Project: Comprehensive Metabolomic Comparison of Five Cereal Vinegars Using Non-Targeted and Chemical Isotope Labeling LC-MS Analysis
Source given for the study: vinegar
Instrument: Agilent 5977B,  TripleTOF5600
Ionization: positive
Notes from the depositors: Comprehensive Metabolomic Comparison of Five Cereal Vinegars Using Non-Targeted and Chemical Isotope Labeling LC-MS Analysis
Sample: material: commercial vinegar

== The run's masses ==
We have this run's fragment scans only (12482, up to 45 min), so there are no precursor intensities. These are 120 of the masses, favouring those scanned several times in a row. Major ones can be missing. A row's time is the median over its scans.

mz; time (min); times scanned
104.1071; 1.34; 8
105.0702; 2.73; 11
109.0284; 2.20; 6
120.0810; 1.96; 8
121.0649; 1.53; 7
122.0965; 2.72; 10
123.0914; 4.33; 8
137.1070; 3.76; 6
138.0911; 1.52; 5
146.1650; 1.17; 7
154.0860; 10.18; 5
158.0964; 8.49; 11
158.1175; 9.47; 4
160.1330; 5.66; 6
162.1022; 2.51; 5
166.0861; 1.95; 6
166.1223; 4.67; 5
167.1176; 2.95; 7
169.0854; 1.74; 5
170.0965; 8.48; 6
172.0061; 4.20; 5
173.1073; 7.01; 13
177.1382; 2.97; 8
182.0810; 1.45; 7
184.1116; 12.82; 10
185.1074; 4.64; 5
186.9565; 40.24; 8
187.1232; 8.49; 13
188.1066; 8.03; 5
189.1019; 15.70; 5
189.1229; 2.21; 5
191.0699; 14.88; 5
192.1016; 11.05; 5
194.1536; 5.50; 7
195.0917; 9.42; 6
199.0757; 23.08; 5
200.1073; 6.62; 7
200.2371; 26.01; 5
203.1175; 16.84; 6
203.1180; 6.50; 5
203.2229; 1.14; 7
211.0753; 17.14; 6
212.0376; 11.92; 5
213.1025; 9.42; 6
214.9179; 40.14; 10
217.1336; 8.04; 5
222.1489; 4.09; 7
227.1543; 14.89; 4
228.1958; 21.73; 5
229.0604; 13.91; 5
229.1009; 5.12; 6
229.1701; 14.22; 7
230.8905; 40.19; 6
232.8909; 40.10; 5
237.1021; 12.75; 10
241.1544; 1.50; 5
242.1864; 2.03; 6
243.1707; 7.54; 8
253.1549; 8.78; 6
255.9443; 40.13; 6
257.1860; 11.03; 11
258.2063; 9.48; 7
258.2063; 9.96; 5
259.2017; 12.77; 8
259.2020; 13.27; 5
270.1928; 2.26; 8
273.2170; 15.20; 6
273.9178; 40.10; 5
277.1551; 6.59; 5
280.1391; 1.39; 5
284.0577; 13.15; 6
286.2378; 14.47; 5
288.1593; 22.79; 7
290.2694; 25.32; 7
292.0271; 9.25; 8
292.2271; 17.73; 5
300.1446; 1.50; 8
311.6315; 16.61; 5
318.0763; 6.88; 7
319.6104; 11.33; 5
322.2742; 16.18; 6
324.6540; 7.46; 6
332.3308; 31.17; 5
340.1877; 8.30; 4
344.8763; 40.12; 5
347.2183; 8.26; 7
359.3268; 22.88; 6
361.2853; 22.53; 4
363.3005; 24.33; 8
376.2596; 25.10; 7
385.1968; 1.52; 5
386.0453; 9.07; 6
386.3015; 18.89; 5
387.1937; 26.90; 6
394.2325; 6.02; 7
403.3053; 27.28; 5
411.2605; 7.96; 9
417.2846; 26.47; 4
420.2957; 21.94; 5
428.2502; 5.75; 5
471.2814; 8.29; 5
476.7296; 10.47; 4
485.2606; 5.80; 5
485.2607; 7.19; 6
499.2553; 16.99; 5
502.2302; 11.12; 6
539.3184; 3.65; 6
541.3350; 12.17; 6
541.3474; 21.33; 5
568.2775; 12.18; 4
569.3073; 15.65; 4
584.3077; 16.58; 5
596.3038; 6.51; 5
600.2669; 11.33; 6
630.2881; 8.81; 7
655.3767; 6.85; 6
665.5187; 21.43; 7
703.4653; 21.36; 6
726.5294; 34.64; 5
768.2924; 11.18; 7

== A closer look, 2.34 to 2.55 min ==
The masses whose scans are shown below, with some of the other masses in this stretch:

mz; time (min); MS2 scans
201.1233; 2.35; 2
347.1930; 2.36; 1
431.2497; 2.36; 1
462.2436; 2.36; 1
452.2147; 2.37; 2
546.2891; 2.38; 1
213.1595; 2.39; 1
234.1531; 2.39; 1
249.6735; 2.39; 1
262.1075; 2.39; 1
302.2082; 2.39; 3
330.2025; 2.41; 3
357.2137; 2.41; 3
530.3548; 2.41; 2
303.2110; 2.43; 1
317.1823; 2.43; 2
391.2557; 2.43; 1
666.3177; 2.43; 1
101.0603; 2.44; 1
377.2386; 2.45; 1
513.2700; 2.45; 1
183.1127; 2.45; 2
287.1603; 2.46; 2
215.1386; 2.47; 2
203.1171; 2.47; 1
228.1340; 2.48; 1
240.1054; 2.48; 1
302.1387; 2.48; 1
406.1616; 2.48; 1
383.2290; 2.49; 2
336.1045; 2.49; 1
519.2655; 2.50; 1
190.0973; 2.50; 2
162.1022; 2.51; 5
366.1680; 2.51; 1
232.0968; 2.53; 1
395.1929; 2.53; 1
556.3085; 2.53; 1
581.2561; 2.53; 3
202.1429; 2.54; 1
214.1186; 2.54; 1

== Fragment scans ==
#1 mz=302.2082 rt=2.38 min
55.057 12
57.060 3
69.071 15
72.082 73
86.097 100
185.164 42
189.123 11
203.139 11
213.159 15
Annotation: [M+H]+ of C14H27N3O4; a weak lead is Ile-Val-Ala, CCC(C)C(N)C(=O)NC(C(=O)NC(C)C(=O)O)C(C)C or something close to it. Estimated probability 0.51. Class: Polypeptides.
Fragment ions:
72.082: C4H10N+
86.097: C5H12N+
189.123: C8H17N2O3+
203.139: C9H19N2O3+
213.159: C11H21N2O2+
Chance of each structure for C14H27N3O4 [M+H]+:
Ile-Val-Ala, CCC(C)C(N)C(=O)NC(C(=O)NC(C)C(=O)O)C(C)C: 0.24
Val-Ile-Ala, CCC(C)C(NC(=O)C(N)C(C)C)C(=O)NC(C)C(=O)O: 0.04
Leu-Val-Ala, CC(C)CC(N)C(=O)NC(C(=O)NC(C)C(=O)O)C(C)C: 0.03
none of these: 0.69

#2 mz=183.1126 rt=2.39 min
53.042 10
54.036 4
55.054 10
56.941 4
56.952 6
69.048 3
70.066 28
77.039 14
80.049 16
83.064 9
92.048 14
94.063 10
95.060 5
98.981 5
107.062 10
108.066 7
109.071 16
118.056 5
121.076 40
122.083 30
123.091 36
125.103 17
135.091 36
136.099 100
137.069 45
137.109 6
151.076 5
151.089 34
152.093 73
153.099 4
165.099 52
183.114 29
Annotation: Likely formula C9H14N2O2 ([M+H]+, ion C9H15N2O2+).

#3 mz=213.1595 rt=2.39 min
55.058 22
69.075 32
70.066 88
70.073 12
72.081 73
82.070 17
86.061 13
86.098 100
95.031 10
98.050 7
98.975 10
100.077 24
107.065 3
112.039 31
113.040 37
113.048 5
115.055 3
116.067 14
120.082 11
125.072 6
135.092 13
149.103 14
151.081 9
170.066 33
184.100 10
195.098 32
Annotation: Likely formula C11H20N2O2 ([M+H]+, ion C11H21N2O2+).

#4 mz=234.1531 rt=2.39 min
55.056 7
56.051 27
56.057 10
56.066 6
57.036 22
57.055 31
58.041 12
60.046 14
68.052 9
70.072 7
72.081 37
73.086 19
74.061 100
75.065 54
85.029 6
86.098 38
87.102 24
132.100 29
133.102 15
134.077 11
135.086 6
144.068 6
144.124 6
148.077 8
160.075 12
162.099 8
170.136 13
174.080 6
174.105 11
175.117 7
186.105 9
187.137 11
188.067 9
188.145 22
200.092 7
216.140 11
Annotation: Fragments with one fitting formula: 86.098 C5H12N+, 74.061 C3H8NO+, 72.081 C4H10N+, 60.046 C2H6NO+, 56.051 C3H6N+. Often a marker: 86.098 (leucine or isoleucine immonium); isomers are possible.

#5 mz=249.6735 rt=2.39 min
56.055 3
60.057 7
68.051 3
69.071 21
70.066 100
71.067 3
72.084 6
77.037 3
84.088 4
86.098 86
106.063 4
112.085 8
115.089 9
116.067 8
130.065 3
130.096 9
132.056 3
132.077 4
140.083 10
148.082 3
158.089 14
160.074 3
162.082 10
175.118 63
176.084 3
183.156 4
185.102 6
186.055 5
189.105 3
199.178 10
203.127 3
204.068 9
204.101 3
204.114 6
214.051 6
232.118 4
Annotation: Unknown.

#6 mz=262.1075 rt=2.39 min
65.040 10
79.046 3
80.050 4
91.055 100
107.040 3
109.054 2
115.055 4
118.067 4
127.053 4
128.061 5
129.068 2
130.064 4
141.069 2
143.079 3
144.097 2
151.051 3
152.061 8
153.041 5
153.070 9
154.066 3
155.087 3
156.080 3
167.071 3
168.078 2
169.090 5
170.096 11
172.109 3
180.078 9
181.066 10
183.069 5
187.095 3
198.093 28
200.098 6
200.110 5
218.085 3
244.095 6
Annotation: Likely formula C14H15NO4 ([M+H]+, ion C14H16NO4+). Estimated probability 0.94.
Fragment ions:
91.055: C7H7+
115.055: C9H7+
153.070: C12H9+
170.096: C12H12N+
181.066: C13H9O+
198.093: C13H12NO+

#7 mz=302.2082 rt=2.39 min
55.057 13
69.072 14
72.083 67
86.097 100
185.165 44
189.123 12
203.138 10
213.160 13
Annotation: [M+H]+ of C14H27N3O4; a weak lead is Ile-Val-Ala, CCC(C)C(N)C(=O)NC(C(=O)NC(C)C(=O)O)C(C)C or something close to it. Estimated probability 0.51.
Fragment ions:
86.097: C5H12N+
185.165: C10H21N2O+
189.123: C8H17N2O3+
213.160: C11H21N2O2+
Chance of each structure for C14H27N3O4 [M+H]+:
Ile-Val-Ala, CCC(C)C(N)C(=O)NC(C(=O)NC(C)C(=O)O)C(C)C: 0.24
Val-Ile-Ala, CCC(C)C(NC(=O)C(N)C(C)C)C(=O)NC(C)C(=O)O: 0.04
Leu-Val-Ala, CC(C)CC(N)C(=O)NC(C(=O)NC(C)C(=O)O)C(C)C: 0.03
none of these: 0.69

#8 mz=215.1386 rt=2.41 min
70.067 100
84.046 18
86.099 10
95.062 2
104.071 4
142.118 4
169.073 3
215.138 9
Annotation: Best ion formula, uncertain: C10H19N2O3+. A better scan would help confirm this. Some main peaks are unassigned, so the spectrum may be mixed.

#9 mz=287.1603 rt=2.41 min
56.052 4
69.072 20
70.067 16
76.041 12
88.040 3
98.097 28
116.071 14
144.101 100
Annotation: Likely formula C13H22N2O5 ([M+H]+, ion C13H23N2O5+). Estimated probability 0.87. Class: Carboxylic acids and derivatives. A better scan would help confirm this.
Fragment ions:
98.097: C6H12N+
116.071: C5H10NO2+
144.101: C7H14NO2+

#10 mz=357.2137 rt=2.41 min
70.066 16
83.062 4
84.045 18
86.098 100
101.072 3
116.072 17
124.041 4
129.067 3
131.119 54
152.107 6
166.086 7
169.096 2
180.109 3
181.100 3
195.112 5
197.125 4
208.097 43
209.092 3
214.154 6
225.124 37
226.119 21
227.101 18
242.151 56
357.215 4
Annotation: Likely formula C16H28N4O5 ([M+H]+, ion C16H29N4O5+). Estimated probability 0.92.
Fragment ions:
83.062: C4H7N2+
84.045: C4H6NO+
86.098: C5H12N+
116.072: C5H10NO2+
124.041: C6H6NO2+
131.119: C6H15N2O+
152.107: C9H14NO+
166.086: C9H12NO2+
208.097: C11H14NO3+
225.124: C11H17N2O3+
226.119: C10H16N3O3+
242.151: C11H20N3O3+
357.215: precursor
Chance of each structure for C16H28N4O5 [M+H]+:
Ile-Gln-Pro, CCC(C)C(N)C(=O)NC(CCC(N)=O)C(=O)N1CCCC1C(=O)O: 0.29
Leu-Gln-Pro, CC(C)CC(N)C(=O)NC(CCC(N)=O)C(=O)N1CCCC1C(=O)O: 0.06
none of these: 0.65

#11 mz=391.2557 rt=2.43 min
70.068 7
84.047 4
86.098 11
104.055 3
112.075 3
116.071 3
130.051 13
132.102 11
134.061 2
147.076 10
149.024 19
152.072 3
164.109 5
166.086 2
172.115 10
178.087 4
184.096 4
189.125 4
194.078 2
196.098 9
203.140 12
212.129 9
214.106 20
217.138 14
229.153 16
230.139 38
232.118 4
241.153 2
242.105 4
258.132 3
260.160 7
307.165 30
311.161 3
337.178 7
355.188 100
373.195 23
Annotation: Fragments with one fitting formula: 147.076 C5H11N2O3+, 130.051 C5H8NO3+.

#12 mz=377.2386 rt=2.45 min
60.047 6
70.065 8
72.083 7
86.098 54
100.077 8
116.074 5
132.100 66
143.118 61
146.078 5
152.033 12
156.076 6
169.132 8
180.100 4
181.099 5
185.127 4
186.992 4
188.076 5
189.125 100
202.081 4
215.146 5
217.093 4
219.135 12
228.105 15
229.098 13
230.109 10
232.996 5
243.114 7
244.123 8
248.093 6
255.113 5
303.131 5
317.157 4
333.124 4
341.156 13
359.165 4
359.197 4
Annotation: Composition C16H33N4O6+; not identified further. A better scan would help confirm this. Estimated probability 0.96.
Fragment ions:
70.065: C4H8N+
143.118: C7H15N2O+
156.076: C6H10N3O2+
189.125: C8H17N2O3+
217.093: C7H13N4O4+
219.135: C9H19N2O4+

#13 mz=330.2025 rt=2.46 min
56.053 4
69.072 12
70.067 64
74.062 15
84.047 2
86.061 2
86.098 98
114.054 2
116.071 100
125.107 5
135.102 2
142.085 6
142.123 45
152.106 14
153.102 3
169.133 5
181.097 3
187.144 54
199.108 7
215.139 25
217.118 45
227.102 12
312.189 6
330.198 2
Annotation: [M+H]+ of C15H27N3O5; a weak lead is Ile-Thr-Pro, CCC(C)C(N)C(=O)NC(C(=O)N1CCCC1C(=O)O)C(C)O or something close to it. Estimated probability 0.52.
Fragment ions:
116.071: C5H10NO2+
125.107: C7H13N2+
142.123: C8H16NO+
169.133: C9H17N2O+
187.144: C9H19N2O2+
199.108: C9H15N2O3+
215.139: C10H19N2O3+
217.118: C9H17N2O4+
Chance of each structure for C15H27N3O5 [M+H]+:
Ile-Thr-Pro, CCC(C)C(N)C(=O)NC(C(=O)N1CCCC1C(=O)O)C(C)O: 0.25
Leu-Thr-Pro, CC(C)CC(N)C(=O)NC(C(=O)N1CCCC1C(=O)O)C(C)O: 0.13
none of these: 0.62

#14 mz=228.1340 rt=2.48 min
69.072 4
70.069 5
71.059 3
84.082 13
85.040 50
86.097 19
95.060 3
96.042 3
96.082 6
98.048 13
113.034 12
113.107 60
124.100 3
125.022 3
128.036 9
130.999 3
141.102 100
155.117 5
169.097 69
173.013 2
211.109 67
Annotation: Composition C10H18N3O3+; not identified further. Estimated probability 1.00. Class: Carboxylic acids and derivatives.
Fragment ions:
85.040: C3H5N2O+
86.097: C5H12N+
96.082: C6H10N+
113.107: C6H13N2+
141.102: C7H13N2O+
169.097: C8H13N2O2+
211.109: C10H15N2O3+

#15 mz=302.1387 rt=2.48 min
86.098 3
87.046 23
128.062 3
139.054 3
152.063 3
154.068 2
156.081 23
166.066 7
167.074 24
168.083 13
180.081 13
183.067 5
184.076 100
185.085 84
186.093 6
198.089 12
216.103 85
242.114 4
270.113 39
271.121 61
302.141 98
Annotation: Precursor loses CH4O to 270.113, C6H10O4 to 156.081. Formula candidates: C17H20NO4+ 0.89. If right, neutral C17H19NO4, [M+H]+. Under C17H20NO4+: assigned product ions: 270.113 C16H16NO3+, 216.103 C13H14NO2+, 186.093 C12H12NO+, 184.076 C12H10NO+, 180.081 C13H10N+, 166.066 C12H8N+, 156.081 C11H10N+.

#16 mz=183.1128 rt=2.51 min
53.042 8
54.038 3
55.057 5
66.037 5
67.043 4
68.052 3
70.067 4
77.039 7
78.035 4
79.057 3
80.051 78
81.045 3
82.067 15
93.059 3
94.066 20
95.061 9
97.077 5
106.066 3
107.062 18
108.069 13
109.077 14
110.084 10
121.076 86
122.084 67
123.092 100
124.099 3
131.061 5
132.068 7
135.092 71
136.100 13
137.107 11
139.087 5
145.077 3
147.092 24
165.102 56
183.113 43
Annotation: Composition C9H15N2O2+; not identified further. Estimated probability 0.99.
Fragment ions:
77.039: C6H5+
94.066: C6H8N+
95.061: C5H7N2+
97.077: C5H9N2+
107.062: C6H7N2+
108.069: C6H8N2+•
109.077: C6H9N2+
121.076: C7H9N2+
122.084: C7H10N2+•
123.092: C7H11N2+
131.061: C8H7N2+
135.092: C8H11N2+
136.100: C8H12N2+•
137.107: C8H13N2+
139.087: C7H11N2O+
147.092: C9H11N2+
165.102: C9H13N2O+
183.113: precursor

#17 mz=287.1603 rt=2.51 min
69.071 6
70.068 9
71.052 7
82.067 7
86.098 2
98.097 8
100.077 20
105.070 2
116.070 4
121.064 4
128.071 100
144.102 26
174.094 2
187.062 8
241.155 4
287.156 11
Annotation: Likely formula C13H22N2O5 ([M+H]+, ion C13H23N2O5+). Estimated probability 0.96.
Fragment ions:
69.071: C5H9+
98.097: C6H12N+
100.077: C5H10NO+
121.064: C8H9O+
128.071: C6H10NO2+
144.102: C7H14NO2+
187.062: C8H11O5+
241.155: C12H21N2O3+

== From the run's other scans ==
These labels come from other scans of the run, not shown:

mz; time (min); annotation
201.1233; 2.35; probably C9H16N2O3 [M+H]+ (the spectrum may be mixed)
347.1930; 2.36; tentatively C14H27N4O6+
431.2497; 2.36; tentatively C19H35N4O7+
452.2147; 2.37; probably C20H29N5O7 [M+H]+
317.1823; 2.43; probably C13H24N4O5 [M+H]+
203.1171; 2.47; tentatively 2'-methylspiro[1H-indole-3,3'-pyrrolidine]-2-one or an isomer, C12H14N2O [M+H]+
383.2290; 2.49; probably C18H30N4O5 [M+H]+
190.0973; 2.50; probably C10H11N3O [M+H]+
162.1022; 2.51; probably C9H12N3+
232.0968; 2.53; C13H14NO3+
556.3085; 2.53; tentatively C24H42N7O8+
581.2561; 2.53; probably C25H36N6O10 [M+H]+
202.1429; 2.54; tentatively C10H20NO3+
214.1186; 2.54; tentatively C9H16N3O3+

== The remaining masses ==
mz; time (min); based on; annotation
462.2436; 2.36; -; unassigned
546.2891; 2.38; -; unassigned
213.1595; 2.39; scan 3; probably C11H20N2O2 [M+H]+
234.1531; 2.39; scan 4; unassigned
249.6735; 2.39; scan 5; unassigned
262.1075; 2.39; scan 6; probably C14H15NO4 [M+H]+
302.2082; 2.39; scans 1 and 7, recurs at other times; tentatively Ile-Val-Ala or an isomer, C14H27N3O4 [M+H]+ (perhaps background, or a peak's tail)
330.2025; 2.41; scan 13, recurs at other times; tentatively Ile-Thr-Pro or an isomer, C15H27N3O5 [M+H]+ (perhaps background, or a peak's tail)
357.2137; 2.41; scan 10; probably C16H28N4O5 [M+H]+
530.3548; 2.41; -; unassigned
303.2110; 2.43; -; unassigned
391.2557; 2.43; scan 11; unassigned
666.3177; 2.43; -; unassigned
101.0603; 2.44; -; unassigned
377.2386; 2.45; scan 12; probably C16H33N4O6+
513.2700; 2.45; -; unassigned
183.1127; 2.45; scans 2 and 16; probably C9H14N2O2 [M+H]+
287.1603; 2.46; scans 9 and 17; probably C13H22N2O5 [M+H]+
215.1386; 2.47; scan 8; tentatively C10H19N2O3+ (the spectrum may be mixed)
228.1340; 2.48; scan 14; C10H18N3O3+
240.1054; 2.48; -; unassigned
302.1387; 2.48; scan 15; unassigned
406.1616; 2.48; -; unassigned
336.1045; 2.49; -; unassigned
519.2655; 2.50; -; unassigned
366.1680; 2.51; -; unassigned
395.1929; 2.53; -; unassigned